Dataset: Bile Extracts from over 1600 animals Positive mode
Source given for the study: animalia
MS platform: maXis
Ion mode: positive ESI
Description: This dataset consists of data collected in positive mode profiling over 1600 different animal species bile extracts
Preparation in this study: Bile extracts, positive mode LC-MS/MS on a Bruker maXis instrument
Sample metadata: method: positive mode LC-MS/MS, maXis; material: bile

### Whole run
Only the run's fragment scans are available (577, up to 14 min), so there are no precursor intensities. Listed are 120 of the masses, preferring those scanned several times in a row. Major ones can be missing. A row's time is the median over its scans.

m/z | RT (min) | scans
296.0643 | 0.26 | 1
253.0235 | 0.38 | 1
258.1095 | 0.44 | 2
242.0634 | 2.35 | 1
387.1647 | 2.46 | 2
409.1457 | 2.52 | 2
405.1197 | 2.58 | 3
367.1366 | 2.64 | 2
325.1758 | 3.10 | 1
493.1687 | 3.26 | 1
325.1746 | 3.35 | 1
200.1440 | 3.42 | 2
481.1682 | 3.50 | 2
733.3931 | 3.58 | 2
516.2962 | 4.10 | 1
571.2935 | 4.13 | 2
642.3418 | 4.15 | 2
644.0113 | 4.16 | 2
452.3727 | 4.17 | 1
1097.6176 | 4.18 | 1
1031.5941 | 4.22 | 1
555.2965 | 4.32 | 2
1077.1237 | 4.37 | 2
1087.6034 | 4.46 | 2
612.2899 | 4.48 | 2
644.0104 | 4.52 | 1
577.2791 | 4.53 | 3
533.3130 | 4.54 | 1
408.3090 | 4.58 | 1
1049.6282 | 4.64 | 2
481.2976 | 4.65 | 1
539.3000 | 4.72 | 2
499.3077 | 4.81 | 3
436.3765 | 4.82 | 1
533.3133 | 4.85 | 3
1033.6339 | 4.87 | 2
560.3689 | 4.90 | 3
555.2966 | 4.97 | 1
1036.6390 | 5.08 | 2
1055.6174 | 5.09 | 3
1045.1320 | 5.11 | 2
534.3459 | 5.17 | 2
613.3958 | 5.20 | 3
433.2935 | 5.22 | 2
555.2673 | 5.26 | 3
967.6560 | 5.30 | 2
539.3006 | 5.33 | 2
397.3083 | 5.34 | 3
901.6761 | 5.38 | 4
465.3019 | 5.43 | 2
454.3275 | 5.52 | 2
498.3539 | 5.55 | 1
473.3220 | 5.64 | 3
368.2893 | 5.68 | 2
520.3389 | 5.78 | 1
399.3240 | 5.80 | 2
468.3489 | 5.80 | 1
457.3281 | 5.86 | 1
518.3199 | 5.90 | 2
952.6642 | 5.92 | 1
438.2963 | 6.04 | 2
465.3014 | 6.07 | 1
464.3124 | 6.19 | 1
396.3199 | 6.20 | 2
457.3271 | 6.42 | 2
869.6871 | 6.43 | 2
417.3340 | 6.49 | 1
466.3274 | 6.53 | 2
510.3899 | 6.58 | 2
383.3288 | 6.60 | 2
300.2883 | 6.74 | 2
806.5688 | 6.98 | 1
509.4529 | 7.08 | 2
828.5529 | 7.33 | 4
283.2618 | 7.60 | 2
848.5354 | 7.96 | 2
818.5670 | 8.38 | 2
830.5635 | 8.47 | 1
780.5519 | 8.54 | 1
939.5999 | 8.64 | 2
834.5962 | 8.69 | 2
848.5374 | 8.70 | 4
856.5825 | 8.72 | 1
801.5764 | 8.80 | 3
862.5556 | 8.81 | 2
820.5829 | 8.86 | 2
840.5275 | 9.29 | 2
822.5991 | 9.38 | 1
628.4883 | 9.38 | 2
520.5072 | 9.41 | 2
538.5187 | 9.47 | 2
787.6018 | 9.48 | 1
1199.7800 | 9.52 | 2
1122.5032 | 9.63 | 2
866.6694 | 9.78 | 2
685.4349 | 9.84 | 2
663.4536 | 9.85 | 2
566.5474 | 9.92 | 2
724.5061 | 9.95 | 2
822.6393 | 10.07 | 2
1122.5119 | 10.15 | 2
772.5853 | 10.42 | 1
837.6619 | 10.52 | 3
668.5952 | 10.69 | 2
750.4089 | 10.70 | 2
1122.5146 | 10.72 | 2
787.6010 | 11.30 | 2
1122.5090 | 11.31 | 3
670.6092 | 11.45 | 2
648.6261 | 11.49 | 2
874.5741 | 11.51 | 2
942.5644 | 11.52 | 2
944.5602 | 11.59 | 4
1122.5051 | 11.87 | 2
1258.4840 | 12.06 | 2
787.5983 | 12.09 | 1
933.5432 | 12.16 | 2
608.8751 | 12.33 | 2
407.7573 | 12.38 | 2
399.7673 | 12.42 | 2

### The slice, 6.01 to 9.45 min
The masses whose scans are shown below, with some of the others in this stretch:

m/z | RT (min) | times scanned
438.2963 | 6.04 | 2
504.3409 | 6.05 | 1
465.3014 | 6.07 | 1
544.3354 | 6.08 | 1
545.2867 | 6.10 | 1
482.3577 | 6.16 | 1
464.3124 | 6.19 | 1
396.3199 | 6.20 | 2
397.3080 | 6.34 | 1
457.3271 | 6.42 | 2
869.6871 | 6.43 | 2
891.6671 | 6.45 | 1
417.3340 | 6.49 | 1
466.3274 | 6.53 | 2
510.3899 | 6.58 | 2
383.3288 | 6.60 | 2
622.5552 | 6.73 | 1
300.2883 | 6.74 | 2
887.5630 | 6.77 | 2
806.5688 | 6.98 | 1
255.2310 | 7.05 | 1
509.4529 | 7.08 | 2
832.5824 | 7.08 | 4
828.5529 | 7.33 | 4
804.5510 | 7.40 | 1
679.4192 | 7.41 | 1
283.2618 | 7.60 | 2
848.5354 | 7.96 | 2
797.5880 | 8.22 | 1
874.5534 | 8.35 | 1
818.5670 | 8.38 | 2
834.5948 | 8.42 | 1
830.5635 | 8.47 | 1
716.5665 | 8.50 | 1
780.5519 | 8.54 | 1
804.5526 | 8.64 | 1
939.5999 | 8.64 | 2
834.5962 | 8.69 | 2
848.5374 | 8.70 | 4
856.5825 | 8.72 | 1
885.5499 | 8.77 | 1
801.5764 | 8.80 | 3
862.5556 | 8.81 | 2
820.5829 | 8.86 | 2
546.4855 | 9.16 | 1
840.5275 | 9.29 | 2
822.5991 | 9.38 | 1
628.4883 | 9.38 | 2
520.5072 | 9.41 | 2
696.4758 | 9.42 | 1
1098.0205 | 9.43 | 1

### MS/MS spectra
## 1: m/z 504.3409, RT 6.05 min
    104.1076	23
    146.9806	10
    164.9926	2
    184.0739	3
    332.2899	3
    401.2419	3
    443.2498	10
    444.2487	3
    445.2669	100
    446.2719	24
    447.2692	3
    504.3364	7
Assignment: Tentatively the lipid LPC O-16:0 (C24H52NO6P, [M+Na]+). Confidence 0.62.
Peak assignments:
  104.1076 = C5H14NO+
  445.2669 = C21H43NaO6P+
  504.3364 = precursor

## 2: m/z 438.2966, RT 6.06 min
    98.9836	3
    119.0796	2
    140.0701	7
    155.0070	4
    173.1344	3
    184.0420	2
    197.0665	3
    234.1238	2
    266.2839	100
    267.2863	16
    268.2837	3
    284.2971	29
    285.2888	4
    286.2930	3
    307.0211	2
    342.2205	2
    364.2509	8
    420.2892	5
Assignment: Tentatively the lipid LPE O-16:1 (C21H44NO6P, [M+H]+). A better scan would help confirm this. Confidence 0.55.
Peak assignments:
  140.0701 = C7H10NO2+
  266.2839 = C18H36N+
  420.2892 = C21H43NO5P+

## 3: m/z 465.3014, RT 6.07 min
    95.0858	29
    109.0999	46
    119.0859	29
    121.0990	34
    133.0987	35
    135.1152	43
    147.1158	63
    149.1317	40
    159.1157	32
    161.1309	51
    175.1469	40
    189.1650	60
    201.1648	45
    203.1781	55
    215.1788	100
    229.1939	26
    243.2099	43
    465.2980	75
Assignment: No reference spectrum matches. Formula: undetermined. By mass alone: 149.1317 C11H17+, 119.0859 C9H11+, 95.0858 C7H11+.

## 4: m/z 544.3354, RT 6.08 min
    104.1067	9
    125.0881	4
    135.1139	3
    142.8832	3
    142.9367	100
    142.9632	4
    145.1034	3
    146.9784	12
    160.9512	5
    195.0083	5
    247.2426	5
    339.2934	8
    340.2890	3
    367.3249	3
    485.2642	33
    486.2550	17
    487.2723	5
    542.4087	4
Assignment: Ion formula probably C26H52NNaO7P+. Much of the strong signal is not assigned to this ion.

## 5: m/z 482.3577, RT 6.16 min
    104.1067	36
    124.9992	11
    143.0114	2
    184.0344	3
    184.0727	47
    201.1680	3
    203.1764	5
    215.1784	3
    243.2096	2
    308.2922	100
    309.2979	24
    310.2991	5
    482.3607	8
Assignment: The ion is C24H53NO6P+.

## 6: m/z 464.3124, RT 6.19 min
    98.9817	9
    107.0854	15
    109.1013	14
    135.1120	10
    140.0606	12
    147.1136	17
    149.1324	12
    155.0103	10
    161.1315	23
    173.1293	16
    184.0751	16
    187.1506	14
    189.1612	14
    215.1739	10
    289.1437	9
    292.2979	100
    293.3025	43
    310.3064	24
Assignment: Tentatively the lipid LPE O-18:2 (C23H46NO6P, [M+H]+). Confidence 0.50.
Peak assignments:
  107.0854 = C8H11+
  109.1013 = C8H13+
  149.1324 = C11H17+
  155.0103 = C3H8O5P+
  161.1315 = C12H17+
  184.0751 = C12H10NO+
  292.2979 = C20H38N+

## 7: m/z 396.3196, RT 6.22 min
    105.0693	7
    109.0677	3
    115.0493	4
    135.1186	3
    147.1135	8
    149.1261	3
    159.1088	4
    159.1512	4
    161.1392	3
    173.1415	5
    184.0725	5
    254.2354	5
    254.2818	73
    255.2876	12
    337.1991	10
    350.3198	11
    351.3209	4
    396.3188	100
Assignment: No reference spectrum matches. Formula: undetermined. By mass alone: 115.0493 C4H7N2O2+, 105.0693 C8H9+.

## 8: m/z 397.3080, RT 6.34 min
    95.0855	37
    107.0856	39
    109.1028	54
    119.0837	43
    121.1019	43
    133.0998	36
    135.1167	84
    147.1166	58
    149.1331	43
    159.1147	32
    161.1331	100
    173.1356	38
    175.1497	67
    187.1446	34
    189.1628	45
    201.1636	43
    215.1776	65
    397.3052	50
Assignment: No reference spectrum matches. Formula: undetermined. By mass alone: 161.1331 C12H17+, 149.1331 C11H17+, 147.1166 C11H15+, 135.1167 C10H15+, 121.1019 C9H13+, 107.0856 C8H11+, 95.0855 C7H11+.

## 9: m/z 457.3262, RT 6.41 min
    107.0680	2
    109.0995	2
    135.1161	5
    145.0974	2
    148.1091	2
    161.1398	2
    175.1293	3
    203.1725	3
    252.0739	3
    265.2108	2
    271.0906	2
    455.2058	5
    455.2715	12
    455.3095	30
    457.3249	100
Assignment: Ion formula probably C27H46NaO4+. Another ion of the same compound would help confirm this.

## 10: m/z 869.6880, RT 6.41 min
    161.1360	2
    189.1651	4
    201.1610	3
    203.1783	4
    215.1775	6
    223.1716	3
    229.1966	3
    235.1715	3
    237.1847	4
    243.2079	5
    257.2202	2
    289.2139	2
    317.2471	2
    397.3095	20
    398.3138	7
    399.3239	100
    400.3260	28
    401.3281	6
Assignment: Ion formula probably C54H93O8+. A better scan would help confirm this. Confidence 0.84.
Peak assignments:
  397.3095 = C27H41O2+
  399.3239 = C27H43O2+

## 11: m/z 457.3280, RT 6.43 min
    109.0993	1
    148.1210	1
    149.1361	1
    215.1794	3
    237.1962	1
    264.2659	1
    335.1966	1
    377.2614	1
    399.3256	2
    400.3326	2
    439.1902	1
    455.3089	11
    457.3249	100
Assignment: Ion formula probably C27H46NaO4+. Another ion of the same compound would help confirm this.

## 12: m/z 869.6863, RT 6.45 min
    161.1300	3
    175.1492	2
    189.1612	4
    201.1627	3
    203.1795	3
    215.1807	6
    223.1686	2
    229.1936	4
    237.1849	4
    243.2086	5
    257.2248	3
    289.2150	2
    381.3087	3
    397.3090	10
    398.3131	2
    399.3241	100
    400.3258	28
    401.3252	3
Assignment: Ion formula probably C54H93O8+. Confidence 0.86.
Peak assignments:
  215.1807 = C16H23+
  243.2086 = C18H27+
  397.3090 = C27H41O2+
  399.3241 = C27H43O2+

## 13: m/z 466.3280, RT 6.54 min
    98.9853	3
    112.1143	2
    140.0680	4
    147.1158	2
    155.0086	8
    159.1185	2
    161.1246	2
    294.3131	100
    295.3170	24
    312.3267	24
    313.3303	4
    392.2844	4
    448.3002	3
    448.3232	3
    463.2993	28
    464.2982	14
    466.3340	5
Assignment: The ion is C23H49NO6P+. A better scan would help confirm this. Confidence 0.95.
Peak assignments:
  294.3131 = C20H40N+
  312.3267 = C20H42NO+

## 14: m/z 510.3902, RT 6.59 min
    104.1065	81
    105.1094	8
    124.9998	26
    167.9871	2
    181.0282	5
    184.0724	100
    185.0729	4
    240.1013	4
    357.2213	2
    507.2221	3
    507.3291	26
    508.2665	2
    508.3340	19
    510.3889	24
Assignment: Tentative: LPC O-18:0 (C26H56NO6P, [M+H]+). Class: ether lysophosphatidylcholine.
Peak assignments:
  104.1065 = C5H14NO+
  124.9998 = C2H6O4P+
  184.0724 = C5H15NO4P+
  510.3889 = precursor

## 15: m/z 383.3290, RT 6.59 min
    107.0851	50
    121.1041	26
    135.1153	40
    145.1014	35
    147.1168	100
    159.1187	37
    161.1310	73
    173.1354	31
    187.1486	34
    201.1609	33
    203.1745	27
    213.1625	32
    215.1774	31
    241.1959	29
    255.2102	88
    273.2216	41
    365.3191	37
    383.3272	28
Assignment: The ion is C27H43O+. Confidence 1.00. Likely class: Steroids and steroid derivatives.
Peak assignments:
  107.0851 = C8H11+
  145.1014 = C11H13+
  147.1168 = C11H15+
  161.1310 = C12H17+
  187.1486 = C14H19+
  213.1625 = C16H21+
  241.1959 = C18H25+
  255.2102 = C19H27+
  273.2216 = C19H29O+
  365.3191 = C27H41+
  383.3272 = precursor

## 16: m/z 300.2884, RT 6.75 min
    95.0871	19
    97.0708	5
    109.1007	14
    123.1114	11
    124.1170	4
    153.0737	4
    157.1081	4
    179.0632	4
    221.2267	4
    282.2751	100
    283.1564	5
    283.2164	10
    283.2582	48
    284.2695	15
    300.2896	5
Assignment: The ion is C18H38NO2+. A better scan would help confirm this.

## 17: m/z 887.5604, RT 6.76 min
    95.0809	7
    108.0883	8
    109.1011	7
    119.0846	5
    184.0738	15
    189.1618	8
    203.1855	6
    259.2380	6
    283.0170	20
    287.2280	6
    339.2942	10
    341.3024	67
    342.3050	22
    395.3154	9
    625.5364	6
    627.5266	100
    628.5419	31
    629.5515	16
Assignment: Likely formula C47H83O13P ([M+H]+, ion C47H84O13P+). Confidence 0.84.
Peak assignments:
  109.1011 = C8H13+
  119.0846 = C9H11+
  283.0170 = C15H8O4P+
  341.3024 = C21H41O3+
  395.3154 = C24H43O4+
  628.5419 = C41H72O4+•
  629.5515 = C41H73O4+

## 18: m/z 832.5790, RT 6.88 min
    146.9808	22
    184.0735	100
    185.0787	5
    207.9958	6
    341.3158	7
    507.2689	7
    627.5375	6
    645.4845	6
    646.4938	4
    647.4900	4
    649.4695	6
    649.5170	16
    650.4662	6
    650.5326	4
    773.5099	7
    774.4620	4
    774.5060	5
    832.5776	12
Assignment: Probably PC 40:7, C48H82NO8P, as [M+H]+. Confidence 0.88.
Peak assignments:
  184.0735 = C5H15NO4P+
  645.4845 = C36H70O7P+
  773.5099 = C45H74O8P+
  774.5060 = C44H73NO8P+
  832.5776 = precursor

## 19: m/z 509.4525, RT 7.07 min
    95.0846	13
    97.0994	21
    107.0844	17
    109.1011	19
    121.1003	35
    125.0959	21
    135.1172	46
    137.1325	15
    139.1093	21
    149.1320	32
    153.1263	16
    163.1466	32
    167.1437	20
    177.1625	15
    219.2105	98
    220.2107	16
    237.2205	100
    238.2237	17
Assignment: Level 3: related to *OC(CC=CCCCCCCCC(=O)O)CCCCCC with * = one 16:1 acyl chain, with -C2H2 (-26.0157 Da). Formula C32H60O4, [M+H]+. Treat the relationship as a lead only.
Peak assignments:
  121.1003 = C9H13+
  125.0959 = C8H13O+
  135.1172 = C10H15+
  137.1325 = C10H17+
  149.1320 = C11H17+
  153.1263 = C10H17O+
  167.1437 = C11H19O+
  177.1625 = C13H21+
  219.2105 = C16H27+
  237.2205 = C16H29O+

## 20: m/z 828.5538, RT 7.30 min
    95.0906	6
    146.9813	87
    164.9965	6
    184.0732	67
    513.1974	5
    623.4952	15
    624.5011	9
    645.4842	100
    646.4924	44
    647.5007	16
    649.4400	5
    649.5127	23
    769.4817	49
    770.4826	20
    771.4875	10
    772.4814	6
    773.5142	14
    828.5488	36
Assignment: The ion is C46H80NNaO8P+. Confidence 0.98. Likely class: Glycerophospholipids.
Peak assignments:
  769.4817 = C43H71NaO8P+
  773.5142 = C45H74O8P+
  828.5488 = precursor

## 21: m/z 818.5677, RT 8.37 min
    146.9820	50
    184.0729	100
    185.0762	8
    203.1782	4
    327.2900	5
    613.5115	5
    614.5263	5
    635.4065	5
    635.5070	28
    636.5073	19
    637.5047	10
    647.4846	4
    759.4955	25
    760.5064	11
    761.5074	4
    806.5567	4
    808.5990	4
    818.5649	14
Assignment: The ion is C45H82NNaO8P+. Confidence 0.94. Likely class: Glycerophospholipids.
Peak assignments:
  327.2900 = C20H39O3+
  759.4955 = C42H73NaO8P+
  818.5649 = precursor

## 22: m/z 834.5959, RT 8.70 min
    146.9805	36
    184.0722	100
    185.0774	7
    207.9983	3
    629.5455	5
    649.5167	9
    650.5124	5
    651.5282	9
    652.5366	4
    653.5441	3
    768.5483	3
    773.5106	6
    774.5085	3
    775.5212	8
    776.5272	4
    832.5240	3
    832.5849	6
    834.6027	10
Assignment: Lipid PC 40:6 (C48H84NO8P, [M+H]+); chains and positions are not fixed. Confidence 0.94.
Peak assignments:
  184.0722 = C5H15NO4P+
  775.5212 = C45H76O8P+
  834.6027 = precursor

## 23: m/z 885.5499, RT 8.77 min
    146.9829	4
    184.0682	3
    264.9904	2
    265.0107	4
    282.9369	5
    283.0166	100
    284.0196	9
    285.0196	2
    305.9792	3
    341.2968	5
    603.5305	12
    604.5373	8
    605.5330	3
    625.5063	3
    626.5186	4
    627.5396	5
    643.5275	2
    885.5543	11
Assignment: Likely formula C45H83O13P ([M+Na]+, ion C45H83NaO13P+). Confidence 0.91. Likely class: Glycerophospholipids.
Peak assignments:
  627.5396 = C36H77NaO4P+
  885.5543 = precursor

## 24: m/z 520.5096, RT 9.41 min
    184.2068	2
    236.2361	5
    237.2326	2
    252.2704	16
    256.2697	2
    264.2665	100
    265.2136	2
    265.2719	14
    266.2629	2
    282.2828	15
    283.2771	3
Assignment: Cer 18:1;O2/16:0, C34H67NO3, [M+H-H2O]+; ceramide by its class-specific fragments.
Peak assignments:
  236.2361 = C16H30N+
  264.2665 = C18H34N+

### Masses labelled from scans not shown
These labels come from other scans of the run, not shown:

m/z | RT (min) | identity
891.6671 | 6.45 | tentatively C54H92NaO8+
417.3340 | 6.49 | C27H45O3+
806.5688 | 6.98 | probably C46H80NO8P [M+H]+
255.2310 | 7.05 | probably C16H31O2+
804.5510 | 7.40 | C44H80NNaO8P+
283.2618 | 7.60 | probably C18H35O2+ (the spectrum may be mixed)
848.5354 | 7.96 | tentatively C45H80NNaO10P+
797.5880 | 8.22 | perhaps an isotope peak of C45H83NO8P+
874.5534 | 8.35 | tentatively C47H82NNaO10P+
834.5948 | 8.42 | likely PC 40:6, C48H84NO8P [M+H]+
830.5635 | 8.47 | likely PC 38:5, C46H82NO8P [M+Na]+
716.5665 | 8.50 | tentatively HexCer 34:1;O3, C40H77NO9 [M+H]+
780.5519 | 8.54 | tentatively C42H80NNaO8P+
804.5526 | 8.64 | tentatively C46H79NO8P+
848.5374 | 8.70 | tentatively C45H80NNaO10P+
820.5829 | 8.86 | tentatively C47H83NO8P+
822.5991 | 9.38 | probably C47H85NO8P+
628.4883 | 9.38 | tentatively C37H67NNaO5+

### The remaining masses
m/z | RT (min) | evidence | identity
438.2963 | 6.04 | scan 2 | tentatively LPE O-16:1, C21H44NO6P [M+H]+
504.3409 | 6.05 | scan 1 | tentatively LPC O-16:0, C24H52NO6P [M+Na]+
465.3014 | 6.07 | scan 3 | unassigned
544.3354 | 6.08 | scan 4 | tentatively C26H52NNaO7P+ (the spectrum may be mixed)
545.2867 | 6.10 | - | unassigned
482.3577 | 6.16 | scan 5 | probably C24H53NO6P+
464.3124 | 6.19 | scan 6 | tentatively LPE O-18:2, C23H46NO6P [M+H]+
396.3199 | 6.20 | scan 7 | unassigned
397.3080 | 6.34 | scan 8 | unassigned
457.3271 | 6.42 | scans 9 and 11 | tentatively C27H46NaO4+
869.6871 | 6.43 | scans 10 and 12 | tentatively C54H93O8+
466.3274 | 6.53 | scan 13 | probably C23H49NO6P+
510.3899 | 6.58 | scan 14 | tentatively LPC O-18:0 or an isomer, C26H56NO6P [M+H]+
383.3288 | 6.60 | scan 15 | C27H43O+
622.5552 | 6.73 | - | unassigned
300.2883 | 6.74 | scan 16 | probably C18H38NO2+
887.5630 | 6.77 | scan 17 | probably C47H83O13P [M+H]+
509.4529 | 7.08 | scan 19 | probably C32H60O4 [M+H]+
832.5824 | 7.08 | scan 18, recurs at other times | likely PC 40:7, C48H82NO8P [M+H]+ (perhaps background, or a peak's tail)
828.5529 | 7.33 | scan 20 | C46H80NNaO8P+
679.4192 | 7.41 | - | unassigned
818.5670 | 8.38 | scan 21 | C45H82NNaO8P+
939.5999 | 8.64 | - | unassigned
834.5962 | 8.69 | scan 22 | PC 40:6, C48H84NO8P [M+H]+
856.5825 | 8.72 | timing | probably [M+Na]+ of the molecule that gives 834.5962 (PC 40:6)
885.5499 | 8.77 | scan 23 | probably C45H83O13P [M+Na]+
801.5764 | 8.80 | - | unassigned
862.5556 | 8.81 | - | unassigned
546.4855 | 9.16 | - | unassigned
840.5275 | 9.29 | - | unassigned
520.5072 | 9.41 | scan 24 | Cer 18:1;O2/16:0, C34H67NO3 [M+H-H2O]+
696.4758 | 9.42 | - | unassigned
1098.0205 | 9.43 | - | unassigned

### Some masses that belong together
- At 8.69 min, 2 masses probably come from one molecule, PC 40:6 (C48H84NO8P): 834.5962 [M+H]+ and 856.5825 [M+Na]+.